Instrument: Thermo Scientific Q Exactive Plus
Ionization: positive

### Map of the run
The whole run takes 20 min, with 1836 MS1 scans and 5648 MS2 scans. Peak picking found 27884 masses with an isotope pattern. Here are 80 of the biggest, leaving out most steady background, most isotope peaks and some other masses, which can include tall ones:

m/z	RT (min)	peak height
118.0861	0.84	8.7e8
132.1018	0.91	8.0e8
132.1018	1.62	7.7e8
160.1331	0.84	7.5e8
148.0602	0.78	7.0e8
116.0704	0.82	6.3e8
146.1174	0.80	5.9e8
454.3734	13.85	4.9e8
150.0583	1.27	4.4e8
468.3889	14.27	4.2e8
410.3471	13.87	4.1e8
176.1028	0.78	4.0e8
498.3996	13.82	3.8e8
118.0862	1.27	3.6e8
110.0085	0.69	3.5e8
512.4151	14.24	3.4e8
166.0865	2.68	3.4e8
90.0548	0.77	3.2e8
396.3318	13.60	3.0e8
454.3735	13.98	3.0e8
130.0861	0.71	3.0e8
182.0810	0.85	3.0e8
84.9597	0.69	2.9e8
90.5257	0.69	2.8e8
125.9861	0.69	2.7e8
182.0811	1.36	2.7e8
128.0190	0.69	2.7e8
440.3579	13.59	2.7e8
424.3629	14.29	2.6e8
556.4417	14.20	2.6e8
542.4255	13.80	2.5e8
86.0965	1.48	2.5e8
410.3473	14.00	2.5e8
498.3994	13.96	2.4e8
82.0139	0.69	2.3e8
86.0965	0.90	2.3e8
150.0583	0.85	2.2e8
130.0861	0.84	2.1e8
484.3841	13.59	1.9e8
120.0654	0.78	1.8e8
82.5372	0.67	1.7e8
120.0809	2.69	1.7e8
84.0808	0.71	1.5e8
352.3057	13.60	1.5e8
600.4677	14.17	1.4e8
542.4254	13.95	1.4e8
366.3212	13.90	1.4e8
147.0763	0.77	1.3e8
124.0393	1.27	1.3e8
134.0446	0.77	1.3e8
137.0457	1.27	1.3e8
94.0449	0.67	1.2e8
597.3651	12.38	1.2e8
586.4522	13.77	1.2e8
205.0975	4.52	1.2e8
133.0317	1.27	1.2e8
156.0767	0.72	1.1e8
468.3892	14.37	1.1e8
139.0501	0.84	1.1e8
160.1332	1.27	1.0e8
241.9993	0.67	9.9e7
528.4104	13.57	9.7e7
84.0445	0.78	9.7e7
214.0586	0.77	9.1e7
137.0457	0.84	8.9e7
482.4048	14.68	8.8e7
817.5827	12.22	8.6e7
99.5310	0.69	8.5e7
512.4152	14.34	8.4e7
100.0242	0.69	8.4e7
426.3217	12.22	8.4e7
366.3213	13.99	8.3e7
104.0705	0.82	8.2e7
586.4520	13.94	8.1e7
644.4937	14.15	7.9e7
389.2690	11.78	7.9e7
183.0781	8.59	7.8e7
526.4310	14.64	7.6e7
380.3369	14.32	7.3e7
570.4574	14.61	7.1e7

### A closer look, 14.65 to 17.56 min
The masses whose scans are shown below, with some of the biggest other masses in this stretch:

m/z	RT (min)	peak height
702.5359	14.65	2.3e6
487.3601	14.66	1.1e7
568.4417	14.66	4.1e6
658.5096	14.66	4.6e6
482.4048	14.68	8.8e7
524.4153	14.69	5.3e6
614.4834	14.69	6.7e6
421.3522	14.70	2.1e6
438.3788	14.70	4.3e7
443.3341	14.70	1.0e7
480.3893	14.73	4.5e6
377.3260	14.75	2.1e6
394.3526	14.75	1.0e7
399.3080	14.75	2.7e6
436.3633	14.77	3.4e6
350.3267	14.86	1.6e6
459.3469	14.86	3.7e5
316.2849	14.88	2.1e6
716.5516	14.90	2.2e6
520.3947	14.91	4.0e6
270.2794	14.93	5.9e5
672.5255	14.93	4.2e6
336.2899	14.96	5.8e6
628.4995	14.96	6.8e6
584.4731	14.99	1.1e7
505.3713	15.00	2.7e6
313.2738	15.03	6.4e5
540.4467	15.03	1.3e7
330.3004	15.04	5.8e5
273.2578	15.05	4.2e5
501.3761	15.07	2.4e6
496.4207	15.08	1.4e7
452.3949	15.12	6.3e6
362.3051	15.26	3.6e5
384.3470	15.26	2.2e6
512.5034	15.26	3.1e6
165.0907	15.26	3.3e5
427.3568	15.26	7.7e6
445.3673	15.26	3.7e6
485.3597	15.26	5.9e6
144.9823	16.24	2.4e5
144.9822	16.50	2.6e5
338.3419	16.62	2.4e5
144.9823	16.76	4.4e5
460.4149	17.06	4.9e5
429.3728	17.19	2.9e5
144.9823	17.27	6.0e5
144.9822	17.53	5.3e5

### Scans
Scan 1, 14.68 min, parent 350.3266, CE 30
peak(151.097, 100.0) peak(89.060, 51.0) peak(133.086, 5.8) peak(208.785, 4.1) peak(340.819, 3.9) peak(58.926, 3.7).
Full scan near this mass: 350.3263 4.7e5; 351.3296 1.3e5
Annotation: Ion C19H44NO4+, likely [M+NH4]+ of C19H40O4; structure open. Confidence 0.93.
Assigned peaks:
151.097 = C6H15O4+
Candidates for C19H40O4 [M+NH4]+, with the chance of each:
2-[2-(2-tridecoxyethoxy)ethoxy]ethanol, CCCCCCCCCCCCCOCCOCCOCCO 0.50
2-[2-(2-tridecan-2-yloxyethoxy)ethoxy]ethanol, CCCCCCCCCCCC(C)OCCOCCOCCO 0.09
something else 0.41

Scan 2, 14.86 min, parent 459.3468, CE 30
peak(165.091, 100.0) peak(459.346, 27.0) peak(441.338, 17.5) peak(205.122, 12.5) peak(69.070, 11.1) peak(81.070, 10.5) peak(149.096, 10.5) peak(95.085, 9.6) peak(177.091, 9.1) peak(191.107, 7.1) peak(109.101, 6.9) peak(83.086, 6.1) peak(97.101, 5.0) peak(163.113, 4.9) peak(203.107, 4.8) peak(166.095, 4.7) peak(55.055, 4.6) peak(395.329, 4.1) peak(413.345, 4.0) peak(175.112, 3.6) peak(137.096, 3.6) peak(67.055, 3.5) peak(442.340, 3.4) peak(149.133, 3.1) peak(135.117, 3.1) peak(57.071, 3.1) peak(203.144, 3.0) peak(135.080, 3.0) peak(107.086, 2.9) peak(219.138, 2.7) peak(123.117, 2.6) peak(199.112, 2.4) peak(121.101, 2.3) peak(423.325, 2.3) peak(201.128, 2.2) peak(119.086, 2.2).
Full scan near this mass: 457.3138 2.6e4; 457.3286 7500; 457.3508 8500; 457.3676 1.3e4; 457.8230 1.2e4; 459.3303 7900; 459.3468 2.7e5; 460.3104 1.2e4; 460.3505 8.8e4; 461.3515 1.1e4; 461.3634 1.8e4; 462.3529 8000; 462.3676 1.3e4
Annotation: The ion is C29H47O4+. Confidence 1.00.
Assigned peaks:
55.055 = C4H7+
69.070 = C5H9+
81.070 = C6H9+
83.086 = C6H11+
95.085 = C7H11+
97.101 = C7H13+
109.101 = C8H13+
149.096 = C10H13O+
163.113 = C11H15O+
165.091 = C10H13O2+
177.091 = C11H13O2+
191.107 = C12H15O2+
203.107 = C13H15O2+
205.122 = C13H17O2+
441.338 = C29H45O3+ loss of H2O
459.346 = precursor

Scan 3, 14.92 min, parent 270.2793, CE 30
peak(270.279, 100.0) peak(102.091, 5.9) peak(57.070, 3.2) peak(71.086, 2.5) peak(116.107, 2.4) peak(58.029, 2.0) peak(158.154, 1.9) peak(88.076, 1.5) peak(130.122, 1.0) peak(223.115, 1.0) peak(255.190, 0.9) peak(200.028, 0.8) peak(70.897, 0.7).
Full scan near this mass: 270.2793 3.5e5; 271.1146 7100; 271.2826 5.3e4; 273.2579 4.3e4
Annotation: Ion C17H36NO+, likely [M+H]+ of C17H35NO; structure open. Confidence 0.95.
Assigned peaks:
57.070 = C4H9+
58.029 = C2H4NO+
71.086 = C5H11+
88.076 = C4H10NO+
102.091 = C5H12NO+
116.107 = C6H14NO+
130.122 = C7H16NO+
158.154 = C9H20NO+
270.279 = precursor

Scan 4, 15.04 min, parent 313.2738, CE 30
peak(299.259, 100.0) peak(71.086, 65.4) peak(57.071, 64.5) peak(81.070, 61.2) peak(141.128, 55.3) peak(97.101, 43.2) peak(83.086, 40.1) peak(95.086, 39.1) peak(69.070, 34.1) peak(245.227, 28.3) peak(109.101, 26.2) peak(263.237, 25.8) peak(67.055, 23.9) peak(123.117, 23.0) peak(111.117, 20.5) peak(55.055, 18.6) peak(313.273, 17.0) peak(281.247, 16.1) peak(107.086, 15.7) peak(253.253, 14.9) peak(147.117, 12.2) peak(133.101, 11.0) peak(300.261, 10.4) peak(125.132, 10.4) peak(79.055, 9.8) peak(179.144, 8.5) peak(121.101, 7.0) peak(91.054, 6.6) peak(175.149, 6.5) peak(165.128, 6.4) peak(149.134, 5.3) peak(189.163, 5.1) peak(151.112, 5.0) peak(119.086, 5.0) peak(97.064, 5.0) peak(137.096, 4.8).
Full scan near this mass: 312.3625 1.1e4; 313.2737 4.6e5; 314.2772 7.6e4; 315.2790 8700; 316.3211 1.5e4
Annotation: The ion is C19H37O3+. Confidence 1.00. Likely class: Fatty Acyls.
Assigned peaks:
55.055 = C4H7+
57.071 = C4H9+
67.055 = C5H7+
69.070 = C5H9+
71.086 = C5H11+
79.055 = C6H7+
81.070 = C6H9+
83.086 = C6H11+
91.054 = C7H7+
95.086 = C7H11+
97.064 = C6H9O+
97.101 = C7H13+
107.086 = C8H11+
109.101 = C8H13+
111.117 = C8H15+
119.086 = C9H11+
121.101 = C9H13+
123.117 = C9H15+
125.132 = C9H17+
133.101 = C10H13+
137.096 = C9H13O+
141.128 = C9H17O+
147.117 = C11H15+
149.134 = C11H17+
151.112 = C10H15O+
165.128 = C11H17O+
245.227 = C18H29+
253.253 = C17H33O+ loss of C2H4O2
263.237 = C18H31O+
281.247 = C18H33O2+ loss of CH4O
299.259 = C18H35O3+ loss of CH2
313.273 = precursor

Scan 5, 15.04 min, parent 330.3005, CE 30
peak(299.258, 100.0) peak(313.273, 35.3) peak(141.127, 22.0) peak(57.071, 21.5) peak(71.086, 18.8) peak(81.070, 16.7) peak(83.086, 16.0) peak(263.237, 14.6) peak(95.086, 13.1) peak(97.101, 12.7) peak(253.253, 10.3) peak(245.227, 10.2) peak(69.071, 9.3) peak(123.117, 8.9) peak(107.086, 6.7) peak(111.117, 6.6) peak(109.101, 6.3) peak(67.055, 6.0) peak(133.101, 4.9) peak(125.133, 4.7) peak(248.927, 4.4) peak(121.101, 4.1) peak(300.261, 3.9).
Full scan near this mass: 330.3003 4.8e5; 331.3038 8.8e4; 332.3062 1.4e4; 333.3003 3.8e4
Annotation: The ion is C19H40NO3+. Confidence 1.00.
Assigned peaks:
57.071 = C4H9+
67.055 = C5H7+
69.071 = C5H9+
71.086 = C5H11+
81.070 = C6H9+
83.086 = C6H11+
95.086 = C7H11+
97.101 = C7H13+
107.086 = C8H11+
109.101 = C8H13+
111.117 = C8H15+
121.101 = C9H13+
123.117 = C9H15+
125.133 = C9H17+
133.101 = C10H13+
141.127 = C9H17O+
245.227 = C18H29+
253.253 = C17H33O+ loss of C2H7NO2
263.237 = C18H31O+
299.258 = C18H35O3+ loss of CH5N
313.273 = C19H37O3+ loss of NH3

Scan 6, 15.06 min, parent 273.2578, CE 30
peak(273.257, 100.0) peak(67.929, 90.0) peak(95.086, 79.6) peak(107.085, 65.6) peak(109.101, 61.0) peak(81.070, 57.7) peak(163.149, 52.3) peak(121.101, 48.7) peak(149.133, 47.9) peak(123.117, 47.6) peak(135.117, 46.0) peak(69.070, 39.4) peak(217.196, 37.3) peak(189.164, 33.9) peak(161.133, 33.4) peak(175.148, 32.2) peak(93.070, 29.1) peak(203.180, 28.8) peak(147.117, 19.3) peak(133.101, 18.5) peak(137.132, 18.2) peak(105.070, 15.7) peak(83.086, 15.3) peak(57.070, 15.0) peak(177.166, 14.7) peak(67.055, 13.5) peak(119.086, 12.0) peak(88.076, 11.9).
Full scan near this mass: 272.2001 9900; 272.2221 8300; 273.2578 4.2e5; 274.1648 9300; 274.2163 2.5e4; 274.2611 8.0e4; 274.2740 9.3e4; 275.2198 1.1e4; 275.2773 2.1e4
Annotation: The ion is C20H33+. Confidence 1.00.
Assigned peaks:
57.070 = C4H9+
67.055 = C5H7+
69.070 = C5H9+
81.070 = C6H9+
83.086 = C6H11+
93.070 = C7H9+
95.086 = C7H11+
105.070 = C8H9+
107.085 = C8H11+
109.101 = C8H13+
119.086 = C9H11+
121.101 = C9H13+
123.117 = C9H15+
133.101 = C10H13+
135.117 = C10H15+
137.132 = C10H17+
147.117 = C11H15+
149.133 = C11H17+
161.133 = C12H17+
163.149 = C12H19+
175.148 = C13H19+ loss of C7H14
189.164 = C14H21+ loss of C6H12
203.180 = C15H23+ loss of C5H10
217.196 = C16H25+ loss of C4H8
273.257 = precursor

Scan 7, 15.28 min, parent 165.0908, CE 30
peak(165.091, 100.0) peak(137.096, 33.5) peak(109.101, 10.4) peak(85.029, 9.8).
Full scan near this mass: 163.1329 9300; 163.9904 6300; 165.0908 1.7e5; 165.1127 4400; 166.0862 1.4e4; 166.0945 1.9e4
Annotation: The ion is C10H13O2+. Confidence 0.96.
Assigned peaks:
85.029 = C4H5O2+ loss of C6H8
109.101 = C8H13+ loss of C2O2
137.096 = C9H13O+ loss of CO
165.091 = precursor
Candidates for C10H12O2 [M+H]+, with the chance of each:
tricyclo[5.2.1.02,6]decane-8,9-dione, O=C1C(=O)C2CC1C1CCCC21 0.06
1-(7-oxabicyclo[2.2.1]hepta-2,5-dien-2-yl)butan-1-one, CCCC(=O)C1=CC2C=CC1O2 0.04
something else 0.90

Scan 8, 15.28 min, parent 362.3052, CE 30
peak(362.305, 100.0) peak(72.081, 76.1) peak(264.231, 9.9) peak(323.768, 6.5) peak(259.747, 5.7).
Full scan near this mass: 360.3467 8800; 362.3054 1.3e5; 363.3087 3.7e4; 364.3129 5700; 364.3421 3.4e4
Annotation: The ion is C23H40NO2+. Confidence 0.98.
Assigned peaks:
72.081 = C4H10N+
362.305 = precursor

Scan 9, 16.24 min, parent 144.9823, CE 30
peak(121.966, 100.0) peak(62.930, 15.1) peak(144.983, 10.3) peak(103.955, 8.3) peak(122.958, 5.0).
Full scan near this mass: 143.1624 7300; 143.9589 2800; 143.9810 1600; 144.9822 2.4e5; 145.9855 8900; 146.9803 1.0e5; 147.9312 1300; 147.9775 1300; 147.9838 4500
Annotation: Likely inorganic or metal-containing ion. Confidence 0.80.

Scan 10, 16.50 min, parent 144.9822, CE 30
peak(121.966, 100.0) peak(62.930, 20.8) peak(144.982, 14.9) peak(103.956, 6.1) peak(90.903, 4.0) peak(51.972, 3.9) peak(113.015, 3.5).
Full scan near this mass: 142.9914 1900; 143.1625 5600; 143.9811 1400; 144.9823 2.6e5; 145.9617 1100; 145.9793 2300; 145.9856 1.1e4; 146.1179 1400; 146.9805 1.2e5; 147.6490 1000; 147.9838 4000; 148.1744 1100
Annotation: Likely inorganic or metal-containing ion. Confidence 0.80.

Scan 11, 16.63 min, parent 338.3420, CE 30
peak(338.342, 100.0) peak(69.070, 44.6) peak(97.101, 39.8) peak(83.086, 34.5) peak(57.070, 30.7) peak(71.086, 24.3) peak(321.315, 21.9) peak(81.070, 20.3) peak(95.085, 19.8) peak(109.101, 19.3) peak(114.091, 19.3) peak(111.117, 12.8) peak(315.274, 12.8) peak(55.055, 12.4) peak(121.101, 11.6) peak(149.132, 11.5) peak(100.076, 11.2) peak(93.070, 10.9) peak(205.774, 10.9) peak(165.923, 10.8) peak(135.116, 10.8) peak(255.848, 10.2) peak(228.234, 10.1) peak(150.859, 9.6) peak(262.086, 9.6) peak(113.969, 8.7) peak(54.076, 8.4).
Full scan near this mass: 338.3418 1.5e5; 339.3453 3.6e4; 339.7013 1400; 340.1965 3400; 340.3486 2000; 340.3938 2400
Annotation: Lipid FA 22:1 amide (C22H43NO, [M+H]+); chains and positions are not fixed. Confidence 0.91.
Assigned peaks:
55.055 = C4H7+
57.070 = C4H9+
69.070 = C5H9+
71.086 = C5H11+
81.070 = C6H9+
83.086 = C6H11+
93.070 = C7H9+
95.085 = C7H11+
97.101 = C7H13+
100.076 = C5H10NO+
109.101 = C8H13+
111.117 = C8H15+
114.091 = C6H12NO+
121.101 = C9H13+
135.116 = C10H15+
149.132 = C11H17+
321.315 = C22H41O+ loss of NH3
338.342 = precursor

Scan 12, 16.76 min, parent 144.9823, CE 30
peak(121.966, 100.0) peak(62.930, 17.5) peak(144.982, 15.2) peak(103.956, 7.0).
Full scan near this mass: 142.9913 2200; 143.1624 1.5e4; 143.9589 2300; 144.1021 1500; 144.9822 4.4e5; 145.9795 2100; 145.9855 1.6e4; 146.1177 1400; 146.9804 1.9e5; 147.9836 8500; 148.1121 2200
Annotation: Likely inorganic or metal-containing ion. Confidence 0.80.

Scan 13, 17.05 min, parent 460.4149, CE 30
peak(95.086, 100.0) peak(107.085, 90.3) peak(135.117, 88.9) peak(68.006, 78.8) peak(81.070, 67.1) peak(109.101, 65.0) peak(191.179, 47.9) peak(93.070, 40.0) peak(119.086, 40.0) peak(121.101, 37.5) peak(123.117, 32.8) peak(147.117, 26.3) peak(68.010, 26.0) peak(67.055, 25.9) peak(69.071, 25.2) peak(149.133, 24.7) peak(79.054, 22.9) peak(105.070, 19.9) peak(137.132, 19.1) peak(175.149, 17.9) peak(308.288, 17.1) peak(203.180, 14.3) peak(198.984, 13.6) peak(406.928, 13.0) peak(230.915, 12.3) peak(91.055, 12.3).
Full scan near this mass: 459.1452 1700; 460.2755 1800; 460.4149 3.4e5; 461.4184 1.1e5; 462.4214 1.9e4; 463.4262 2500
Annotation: Ion C30H54NO2+, likely [M+NH4]+ of C30H50O2; structure open. Confidence 0.90. Likely class: Prenol lipids.
Assigned peaks:
67.055 = C5H7+
69.071 = C5H9+
79.054 = C6H7+
81.070 = C6H9+
91.055 = C7H7+
93.070 = C7H9+
95.086 = C7H11+
105.070 = C8H9+
107.085 = C8H11+
109.101 = C8H13+
119.086 = C9H11+
121.101 = C9H13+
123.117 = C9H15+
135.117 = C10H15+
137.132 = C10H17+
147.117 = C11H15+
149.133 = C11H17+
175.149 = C13H19+
191.179 = C14H23+
203.180 = C15H23+
Candidates for C30H50O2 [M+NH4]+, with the chance of each:
diepoxysqualene, CC(=CCCC=C(C)CCC=C(C)CCC1OC1(C)C)CCC=C(C)CCC1OC1(C)C 0.20
CC(=CCCC=C(C)CCC1OC1(C)C)CCC=C(C)CCC=C(C)CCC1OC1(C)C 0.03
something else 0.77

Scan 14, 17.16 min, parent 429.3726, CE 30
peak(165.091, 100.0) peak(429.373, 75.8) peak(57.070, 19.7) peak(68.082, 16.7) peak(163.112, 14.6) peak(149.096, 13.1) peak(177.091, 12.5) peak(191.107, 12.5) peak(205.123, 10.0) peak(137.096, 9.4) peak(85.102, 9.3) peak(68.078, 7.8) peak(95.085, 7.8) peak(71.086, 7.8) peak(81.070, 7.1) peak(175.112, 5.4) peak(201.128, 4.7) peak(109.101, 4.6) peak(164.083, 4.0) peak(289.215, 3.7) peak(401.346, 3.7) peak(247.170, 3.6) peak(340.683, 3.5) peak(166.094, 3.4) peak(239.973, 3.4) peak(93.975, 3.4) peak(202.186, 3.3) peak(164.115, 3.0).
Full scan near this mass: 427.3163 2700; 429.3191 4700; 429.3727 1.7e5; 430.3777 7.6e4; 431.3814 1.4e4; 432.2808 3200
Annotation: The ion is C29H49O2+. Confidence 0.99.
Assigned peaks:
57.070 = C4H9+
71.086 = C5H11+
81.070 = C6H9+
85.102 = C6H13+
95.085 = C7H11+
109.101 = C8H13+
137.096 = C9H13O+
149.096 = C10H13O+
163.112 = C11H15O+
165.091 = C10H13O2+
175.112 = C12H15O+
177.091 = C11H13O2+
191.107 = C12H15O2+
201.128 = C14H17O+
205.123 = C13H17O2+
429.373 = precursor
Candidates, with the chance of each:
Cc1c(C)c2c(c(C)c1O)C=CC(C)(CCCC(C)CCCC(C)CCCC(C)C)O2 as [M+H]+ 0.12
Tocopherylquinone, CC1=C(C)C(=O)C(CCC(C)(O)CCCC(C)CCCC(C)CCCC(C)C)=C(C)C1=O as [M+H-H2O]+ 0.09
Cc1c(C)c2c(c(C)c1O)CCC(C)(CCCC(C)CCCC(C)CCCC(C)(C)O)O2 as [M+H-H2O]+ 0.04
13-hydroxy-alpha-tocopherol, Cc1c(C)c2c(c(C)c1O)CCC(C)(CCCC(C)CCCC(C)CCCC(C)CO)O2 as [M+H-H2O]+ 0.03
something else 0.72

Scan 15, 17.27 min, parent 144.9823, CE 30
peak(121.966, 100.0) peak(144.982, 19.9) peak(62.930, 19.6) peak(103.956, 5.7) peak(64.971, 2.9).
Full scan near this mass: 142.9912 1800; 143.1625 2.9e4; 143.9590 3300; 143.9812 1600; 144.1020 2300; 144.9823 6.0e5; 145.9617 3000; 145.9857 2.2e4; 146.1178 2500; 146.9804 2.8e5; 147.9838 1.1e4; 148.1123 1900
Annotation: Likely inorganic or metal-containing ion. Confidence 0.80.

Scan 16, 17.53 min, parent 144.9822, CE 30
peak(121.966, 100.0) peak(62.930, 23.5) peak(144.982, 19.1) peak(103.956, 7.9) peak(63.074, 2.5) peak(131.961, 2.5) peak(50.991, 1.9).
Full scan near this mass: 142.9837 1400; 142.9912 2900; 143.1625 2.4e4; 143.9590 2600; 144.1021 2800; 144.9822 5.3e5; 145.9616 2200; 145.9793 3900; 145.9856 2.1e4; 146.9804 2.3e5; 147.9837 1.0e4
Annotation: Likely inorganic or metal-containing ion. Confidence 0.80.

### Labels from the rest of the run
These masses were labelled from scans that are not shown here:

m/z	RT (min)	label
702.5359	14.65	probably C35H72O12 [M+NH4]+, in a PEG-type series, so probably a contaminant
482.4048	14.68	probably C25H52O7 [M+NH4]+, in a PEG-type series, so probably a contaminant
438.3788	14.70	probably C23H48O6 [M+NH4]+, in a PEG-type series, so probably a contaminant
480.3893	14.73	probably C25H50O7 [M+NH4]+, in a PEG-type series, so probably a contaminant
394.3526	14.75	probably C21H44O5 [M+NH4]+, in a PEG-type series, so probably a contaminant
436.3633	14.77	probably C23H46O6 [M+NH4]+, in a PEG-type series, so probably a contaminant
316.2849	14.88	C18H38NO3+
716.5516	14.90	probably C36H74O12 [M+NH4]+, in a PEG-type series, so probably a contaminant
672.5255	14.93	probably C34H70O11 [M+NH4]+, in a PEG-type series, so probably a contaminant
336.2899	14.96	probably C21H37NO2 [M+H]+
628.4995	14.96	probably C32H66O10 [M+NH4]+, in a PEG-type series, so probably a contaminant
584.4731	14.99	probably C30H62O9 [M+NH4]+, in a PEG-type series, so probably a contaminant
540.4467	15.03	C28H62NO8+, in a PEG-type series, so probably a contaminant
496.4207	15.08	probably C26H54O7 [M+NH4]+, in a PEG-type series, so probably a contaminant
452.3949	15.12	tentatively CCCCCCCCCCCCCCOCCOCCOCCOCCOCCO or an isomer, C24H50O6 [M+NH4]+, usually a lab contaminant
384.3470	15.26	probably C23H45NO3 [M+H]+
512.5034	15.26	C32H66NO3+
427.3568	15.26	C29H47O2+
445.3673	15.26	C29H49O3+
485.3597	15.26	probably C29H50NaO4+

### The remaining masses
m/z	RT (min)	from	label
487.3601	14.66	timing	probably [M+Na]+ of the molecule that gives 482.4048 (C25H52O7), in a PEG-type series, so probably a contaminant
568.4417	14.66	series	probably an ethoxylated polymer, in a series with steps of C2H4O
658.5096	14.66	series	probably an ethoxylated polymer, in a series with steps of C2H4O
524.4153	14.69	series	probably an ethoxylated polymer, in a series with steps of C2H4O
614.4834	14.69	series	probably an ethoxylated polymer, in a series with steps of C2H4O
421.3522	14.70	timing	probably [M+H]+ of the molecule that gives 438.3788 (C23H48O6), in a PEG-type series, so probably a contaminant
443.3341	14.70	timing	probably [M+Na]+ of the molecule that gives 438.3788 (C23H48O6), in a PEG-type series, so probably a contaminant
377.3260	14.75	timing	probably [M+H]+ of the molecule that gives 394.3526 (C21H44O5), in a PEG-type series, so probably a contaminant
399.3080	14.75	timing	probably [M+Na]+ of the molecule that gives 394.3526 (C21H44O5), in a PEG-type series, so probably a contaminant
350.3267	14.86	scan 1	probably C19H40O4 [M+NH4]+
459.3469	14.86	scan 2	C29H47O4+
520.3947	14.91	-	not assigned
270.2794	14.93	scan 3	probably C17H35NO [M+H]+
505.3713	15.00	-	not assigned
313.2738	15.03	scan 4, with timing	C19H37O3+, probably an in-source fragment of the molecule that gives 330.3004 (C19H40NO3+)
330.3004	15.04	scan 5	C19H40NO3+
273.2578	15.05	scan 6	C20H33+
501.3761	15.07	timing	probably [M+Na]+ of the molecule that gives 496.4207 (C26H54O7), in a PEG-type series, so probably a contaminant
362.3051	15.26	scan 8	C23H40NO2+
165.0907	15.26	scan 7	C10H13O2+
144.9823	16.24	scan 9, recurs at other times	probably an inorganic or metal-containing ion (perhaps background, or a peak's tail)
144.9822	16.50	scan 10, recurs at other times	probably an inorganic or metal-containing ion (perhaps background, or a peak's tail)
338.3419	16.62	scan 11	FA 22:1 amide, C22H43NO [M+H]+, usually a lab contaminant
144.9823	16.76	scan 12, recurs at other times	probably an inorganic or metal-containing ion (perhaps background, or a peak's tail)
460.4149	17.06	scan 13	probably C30H50O2 [M+NH4]+
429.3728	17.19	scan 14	C29H49O2+
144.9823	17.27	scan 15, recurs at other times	probably an inorganic or metal-containing ion (perhaps background, or a peak's tail)
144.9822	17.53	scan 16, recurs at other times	probably an inorganic or metal-containing ion (perhaps background, or a peak's tail)

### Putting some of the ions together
- At 14.68 min, 2 masses probably come from one molecule, C25H52O7, in a PEG-type series, so probably a contaminant: 482.4048 [M+NH4]+ and 487.3601 [M+Na]+.
- At 14.70 min, 3 masses probably come from one molecule, C23H48O6, in a PEG-type series, so probably a contaminant: 438.3788 [M+NH4]+, 421.3522 [M+H]+ and 443.3341 [M+Na]+.
- At 14.75 min, 3 masses probably come from one molecule, C21H44O5, in a PEG-type series, so probably a contaminant: 394.3526 [M+NH4]+, 377.3260 [M+H]+ and 399.3080 [M+Na]+.
- At 15.08 min, 2 masses probably come from one molecule, C26H54O7, in a PEG-type series, so probably a contaminant: 496.4207 [M+NH4]+ and 501.3761 [M+Na]+.